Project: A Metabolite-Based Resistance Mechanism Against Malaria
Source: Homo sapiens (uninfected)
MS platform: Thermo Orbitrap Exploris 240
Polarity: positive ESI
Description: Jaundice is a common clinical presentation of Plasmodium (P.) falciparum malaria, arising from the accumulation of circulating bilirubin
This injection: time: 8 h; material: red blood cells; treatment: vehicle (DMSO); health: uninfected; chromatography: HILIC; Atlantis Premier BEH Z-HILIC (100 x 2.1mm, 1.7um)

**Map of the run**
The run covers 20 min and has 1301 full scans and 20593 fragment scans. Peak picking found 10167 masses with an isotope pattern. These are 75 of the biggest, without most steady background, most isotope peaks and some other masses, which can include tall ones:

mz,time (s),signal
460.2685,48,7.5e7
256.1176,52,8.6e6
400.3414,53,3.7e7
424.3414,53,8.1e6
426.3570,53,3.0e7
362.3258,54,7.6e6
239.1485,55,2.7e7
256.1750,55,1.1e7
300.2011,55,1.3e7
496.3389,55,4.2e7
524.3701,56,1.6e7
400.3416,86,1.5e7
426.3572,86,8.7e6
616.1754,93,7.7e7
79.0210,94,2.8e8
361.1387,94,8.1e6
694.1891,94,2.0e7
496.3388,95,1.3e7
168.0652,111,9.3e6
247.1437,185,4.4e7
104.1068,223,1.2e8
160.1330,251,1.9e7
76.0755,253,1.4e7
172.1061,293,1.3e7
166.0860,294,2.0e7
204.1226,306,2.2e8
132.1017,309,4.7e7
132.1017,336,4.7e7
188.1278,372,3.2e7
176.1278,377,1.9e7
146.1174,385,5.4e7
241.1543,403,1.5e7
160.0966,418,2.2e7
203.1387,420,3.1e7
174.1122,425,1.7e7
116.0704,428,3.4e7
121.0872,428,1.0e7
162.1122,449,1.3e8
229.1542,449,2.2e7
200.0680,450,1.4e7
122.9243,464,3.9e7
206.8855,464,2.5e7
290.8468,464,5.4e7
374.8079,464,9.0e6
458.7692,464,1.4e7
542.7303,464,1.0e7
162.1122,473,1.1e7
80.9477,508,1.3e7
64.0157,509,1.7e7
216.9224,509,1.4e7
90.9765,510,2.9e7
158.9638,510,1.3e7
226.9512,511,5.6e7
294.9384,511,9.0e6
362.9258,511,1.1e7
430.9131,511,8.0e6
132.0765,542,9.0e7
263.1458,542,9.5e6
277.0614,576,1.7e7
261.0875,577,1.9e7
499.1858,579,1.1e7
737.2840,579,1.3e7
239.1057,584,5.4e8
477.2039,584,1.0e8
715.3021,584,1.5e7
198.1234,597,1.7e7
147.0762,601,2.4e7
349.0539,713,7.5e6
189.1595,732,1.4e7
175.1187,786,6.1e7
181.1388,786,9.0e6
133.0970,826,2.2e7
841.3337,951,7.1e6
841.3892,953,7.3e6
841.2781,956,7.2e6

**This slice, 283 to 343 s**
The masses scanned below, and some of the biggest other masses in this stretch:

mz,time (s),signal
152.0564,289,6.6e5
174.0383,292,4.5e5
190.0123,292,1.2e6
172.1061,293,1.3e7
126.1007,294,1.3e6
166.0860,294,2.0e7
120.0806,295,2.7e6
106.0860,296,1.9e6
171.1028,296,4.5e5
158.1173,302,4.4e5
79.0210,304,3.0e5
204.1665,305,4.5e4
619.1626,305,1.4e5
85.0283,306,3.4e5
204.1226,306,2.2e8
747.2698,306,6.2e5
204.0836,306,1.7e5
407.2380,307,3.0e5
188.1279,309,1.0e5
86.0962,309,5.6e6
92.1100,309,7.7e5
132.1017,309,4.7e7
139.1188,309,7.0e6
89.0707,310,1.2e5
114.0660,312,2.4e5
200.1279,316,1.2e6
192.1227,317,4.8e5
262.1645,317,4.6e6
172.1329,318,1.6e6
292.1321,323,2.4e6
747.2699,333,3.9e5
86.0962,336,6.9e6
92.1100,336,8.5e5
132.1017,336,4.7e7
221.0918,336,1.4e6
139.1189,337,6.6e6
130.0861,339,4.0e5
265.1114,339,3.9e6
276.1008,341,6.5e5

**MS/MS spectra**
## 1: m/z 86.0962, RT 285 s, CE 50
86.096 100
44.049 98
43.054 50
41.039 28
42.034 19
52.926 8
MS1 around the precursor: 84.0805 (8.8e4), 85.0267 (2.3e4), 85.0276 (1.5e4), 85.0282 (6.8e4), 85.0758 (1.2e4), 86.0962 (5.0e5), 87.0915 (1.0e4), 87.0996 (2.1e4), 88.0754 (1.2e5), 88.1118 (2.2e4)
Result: Ion formula C5H12N+; adduct and structure open. Possibly formed in the source.
Fragment ions: 41.039: C3H5+ (loss of C2H7N); 42.034: C2H4N+ (loss of C3H8); 43.054: C3H7+ (loss of C2H5N); 44.049: C2H6N+ (loss of C3H6); 86.096: C5H12N+ precursor

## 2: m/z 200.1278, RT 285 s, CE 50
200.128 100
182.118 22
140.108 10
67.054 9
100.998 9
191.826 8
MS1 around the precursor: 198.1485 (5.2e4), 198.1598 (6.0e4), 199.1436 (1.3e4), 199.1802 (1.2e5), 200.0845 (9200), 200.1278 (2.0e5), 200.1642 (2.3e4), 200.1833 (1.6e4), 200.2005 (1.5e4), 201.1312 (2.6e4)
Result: Ion formula C10H18NO3+; adduct and structure open.
Candidates for C10H17NO3 [M+H]+, with the chance of each: 0.10 3-acetyl-5-butan-2-yl-4-hydroxypyrrolidin-2-one, CCC(C)C1NC(=O)C(C(C)=O)C1O; 0.05 methyl 1-oxa-8-azaspiro[4.5]decane-2-carboxylate, COC(=O)C1CCC2(CCNCC2)O1; 0.04 2-[1-(2-amino-2-oxoethyl)cyclohexyl]acetic acid, NC(=O)CC1(CC(=O)O)CCCCC1; 0.81 not listed
Fragment ions: 67.054: C5H7+; 140.108: C8H14NO+ (loss of C2H4O2); 182.118: C10H16NO2+ (loss of H2O); 200.128: C10H18NO3+ precursor

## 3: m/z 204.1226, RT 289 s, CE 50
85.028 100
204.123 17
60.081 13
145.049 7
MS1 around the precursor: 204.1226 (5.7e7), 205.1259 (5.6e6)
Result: Ion formula C9H18NO4+; adduct and structure open.
Fragment ions: 60.081: C3H10N+; 85.028: C4H5O2+; 145.049: C6H9O4+ (loss of C3H9N); 204.123: C9H18NO4+ precursor

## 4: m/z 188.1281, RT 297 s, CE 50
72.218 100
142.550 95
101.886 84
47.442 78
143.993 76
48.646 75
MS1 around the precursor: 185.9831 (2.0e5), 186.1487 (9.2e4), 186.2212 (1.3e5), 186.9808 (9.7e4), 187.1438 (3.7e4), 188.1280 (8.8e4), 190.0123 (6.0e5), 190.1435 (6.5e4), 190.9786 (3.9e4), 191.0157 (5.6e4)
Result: Best ion formula, uncertain: C9H18NO3+. Another ion of the same compound would help confirm this. Some main peaks are unassigned, so the spectrum may be mixed.

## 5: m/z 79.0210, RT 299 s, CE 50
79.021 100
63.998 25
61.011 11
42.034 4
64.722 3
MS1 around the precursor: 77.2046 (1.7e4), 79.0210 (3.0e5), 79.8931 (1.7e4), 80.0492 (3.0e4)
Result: [M+H]+ of C2H6OS, probably Dimethyl sulfoxide, C[S+](C)[O-].
Candidates for C2H6OS [M+H]+, with the chance of each: 0.89 Dimethyl sulfoxide, C[S+](C)[O-]; 0.11 not listed
Fragment ions: 61.011: C2H5S+ (loss of H2O); 79.021: C2H7OS+ precursor

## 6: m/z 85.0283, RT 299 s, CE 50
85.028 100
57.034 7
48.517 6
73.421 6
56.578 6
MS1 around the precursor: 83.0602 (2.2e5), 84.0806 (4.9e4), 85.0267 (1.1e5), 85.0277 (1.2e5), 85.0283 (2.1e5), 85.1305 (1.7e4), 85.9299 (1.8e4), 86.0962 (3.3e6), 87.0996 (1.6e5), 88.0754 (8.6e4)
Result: Appears at about the same time as scan 3, whose fragments include this mass, so it may be a piece broken off in the ion source. From this scan alone: Ion formula C4H5O2+; adduct and structure open. A better scan would help confirm this. The spectrum may be mixed.

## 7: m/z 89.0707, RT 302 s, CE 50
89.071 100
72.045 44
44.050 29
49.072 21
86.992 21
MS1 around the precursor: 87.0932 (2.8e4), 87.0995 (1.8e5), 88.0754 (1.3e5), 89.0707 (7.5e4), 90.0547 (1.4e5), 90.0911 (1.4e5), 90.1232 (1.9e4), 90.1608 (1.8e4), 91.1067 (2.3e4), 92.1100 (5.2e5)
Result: Ion formula C3H9N2O+; adduct and structure open. Possibly formed in the source.
Fragment ions: 44.050: C2H6N+ (loss of CH3NO); 72.045: C3H6NO+ (loss of NH3); 89.071: C3H9N2O+ precursor

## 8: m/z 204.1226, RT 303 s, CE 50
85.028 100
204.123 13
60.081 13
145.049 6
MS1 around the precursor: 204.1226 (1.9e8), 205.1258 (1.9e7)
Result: [M+H]+, C9H17NO4, CC(=O)OC(CC(=O)[O-])C[N+](C)(C)C, Acetylcarnitine [level 2]. (Lipids and lipid-like molecules / Fatty Acyls).
Fragment ions: 60.081: C3H10N+ protonated trimethylamine; 85.028: C4H5O2+ acylcarnitine marker; 145.049: C6H9O4+ (loss of C3H9N); 204.123: C9H18NO4+ precursor

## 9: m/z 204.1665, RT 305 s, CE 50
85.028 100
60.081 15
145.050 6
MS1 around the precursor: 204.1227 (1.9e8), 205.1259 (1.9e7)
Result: Not annotated. The spectrum may be mixed.

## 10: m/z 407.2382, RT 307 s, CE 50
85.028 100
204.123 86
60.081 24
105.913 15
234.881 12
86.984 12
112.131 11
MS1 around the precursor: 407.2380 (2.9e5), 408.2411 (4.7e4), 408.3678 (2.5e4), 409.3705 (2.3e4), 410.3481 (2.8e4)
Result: Comes out with scan 8, and together they fit one molecule, C9H17NO4, as [M+H]+ there and [2M+H]+ here. That would make the ion C18H35N2O8+.
Fragment ions: 60.081: C3H10N+; 85.028: C4H5O2+; 204.123: C9H18NO4+

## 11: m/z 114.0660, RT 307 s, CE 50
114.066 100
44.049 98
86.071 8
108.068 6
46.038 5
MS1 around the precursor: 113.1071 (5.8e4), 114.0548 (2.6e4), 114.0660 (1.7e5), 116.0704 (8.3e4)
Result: Ion C4H8N3O+, likely [M+H]+ of C4H7N3O; structure open.
Fragment ions: 44.049: C2H6N+ (loss of C2H2N2O); 86.071: C3H8N3+ (loss of CO); 114.066: C4H8N3O+ precursor

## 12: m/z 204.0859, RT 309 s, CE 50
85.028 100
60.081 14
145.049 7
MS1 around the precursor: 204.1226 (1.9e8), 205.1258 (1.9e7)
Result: Ion formula C8H14NO5+; adduct and structure open.
Fragment ions: 60.081: C3H10N+; 85.028: C4H5O2+; 145.049: C6H9O4+ (loss of C2H5NO)

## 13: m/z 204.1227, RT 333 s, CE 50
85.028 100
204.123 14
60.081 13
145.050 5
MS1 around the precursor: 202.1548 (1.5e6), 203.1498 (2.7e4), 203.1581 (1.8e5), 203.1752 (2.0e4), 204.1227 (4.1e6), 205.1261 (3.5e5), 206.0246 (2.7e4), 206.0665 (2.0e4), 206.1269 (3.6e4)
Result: Neutral formula C9H17NO4 ([M+H]+); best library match Acetylcarnitine, SMILES CC(=O)OC(CC(=O)[O-])C[N+](C)(C)C. In shorthand, CAR 2:0. Class: Fatty Acyls.
Fragment ions: 60.081: C3H10N+ protonated trimethylamine; 85.028: C4H5O2+ acylcarnitine marker; 145.050: C6H9O4+ (loss of C3H9N); 204.123: C9H18NO4+ precursor

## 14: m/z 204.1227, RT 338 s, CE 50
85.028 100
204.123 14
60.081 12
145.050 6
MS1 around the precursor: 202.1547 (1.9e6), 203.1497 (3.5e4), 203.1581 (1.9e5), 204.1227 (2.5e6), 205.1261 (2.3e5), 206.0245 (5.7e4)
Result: Level 2: Acetylcarnitine | C9H17NO4 | [M+H]+ | CC(=O)OC(CC(=O)[O-])C[N+](C)(C)C Shorthand CAR 2:0. Isomers are not excluded. Class: Fatty Acyls.
Fragment ions: 60.081: C3H10N+ protonated trimethylamine; 85.028: C4H5O2+ acylcarnitine marker; 145.050: C6H9O4+ (loss of C3H9N); 204.123: C9H18NO4+ precursor

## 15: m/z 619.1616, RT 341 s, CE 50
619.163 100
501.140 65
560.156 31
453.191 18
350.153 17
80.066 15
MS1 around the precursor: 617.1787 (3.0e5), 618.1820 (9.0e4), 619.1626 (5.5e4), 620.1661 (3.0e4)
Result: Ion formula C27H32NaO15+; adduct and structure open.
Fragment ions: 501.140: C25H25O11+; 619.163: C27H32NaO15+ precursor

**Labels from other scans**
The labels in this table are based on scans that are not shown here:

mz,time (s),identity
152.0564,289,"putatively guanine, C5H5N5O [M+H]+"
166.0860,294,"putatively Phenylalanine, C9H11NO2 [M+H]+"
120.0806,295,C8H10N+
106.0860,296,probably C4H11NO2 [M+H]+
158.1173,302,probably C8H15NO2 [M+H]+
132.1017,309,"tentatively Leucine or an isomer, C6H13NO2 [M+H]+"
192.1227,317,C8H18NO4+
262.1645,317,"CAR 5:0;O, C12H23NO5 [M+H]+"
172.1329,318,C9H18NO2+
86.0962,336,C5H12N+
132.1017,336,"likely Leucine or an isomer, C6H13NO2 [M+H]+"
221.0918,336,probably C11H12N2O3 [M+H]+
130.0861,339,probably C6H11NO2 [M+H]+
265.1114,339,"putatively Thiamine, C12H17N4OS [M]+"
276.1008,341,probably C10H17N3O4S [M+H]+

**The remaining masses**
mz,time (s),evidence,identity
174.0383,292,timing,probably [M+Na]+ of the molecule that gives 152.0564 (putatively guanine)
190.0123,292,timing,probably [M+K]+ of the molecule that gives 152.0564 (putatively guanine)
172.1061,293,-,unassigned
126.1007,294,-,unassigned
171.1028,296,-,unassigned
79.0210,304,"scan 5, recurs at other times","likely Dimethyl sulfoxide, C2H6OS [M+H]+, usually a lab contaminant (perhaps background, or a peak's tail)"
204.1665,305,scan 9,unassigned
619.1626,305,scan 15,C27H32NaO15+
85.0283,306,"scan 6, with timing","C4H5O2+, probably an in-source fragment of the molecule that gives 204.1226 (putatively Acetylcarnitine)"
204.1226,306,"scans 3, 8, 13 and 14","putatively Acetylcarnitine, C9H17NO4 [M+H]+"
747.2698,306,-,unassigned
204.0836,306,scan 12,C8H14NO5+
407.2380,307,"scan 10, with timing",probably [2M+H]+ of the molecule that gives 204.1226 (putatively Acetylcarnitine)
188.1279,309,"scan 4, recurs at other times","tentatively C9H18NO3+ (the spectrum may be mixed) (perhaps background, or a peak's tail)"
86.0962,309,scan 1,C5H12N+
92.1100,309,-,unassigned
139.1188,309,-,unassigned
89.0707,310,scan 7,C3H9N2O+
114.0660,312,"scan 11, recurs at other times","probably C4H7N3O [M+H]+ (perhaps background, or a peak's tail)"
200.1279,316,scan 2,C10H18NO3+
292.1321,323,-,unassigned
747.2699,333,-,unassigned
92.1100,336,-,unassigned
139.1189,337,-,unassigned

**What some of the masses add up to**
- At 289 s, 3 masses probably come from one molecule, putatively guanine (C5H5N5O): 152.0564 [M+H]+, 174.0383 [M+Na]+ and 190.0123 [M+K]+.
- At 306 s, 3 masses probably come from one molecule, putatively Acetylcarnitine (C9H17NO4): 204.1226 [M+H]+, 407.2380 [2M+H]+ and 85.0283 fragment.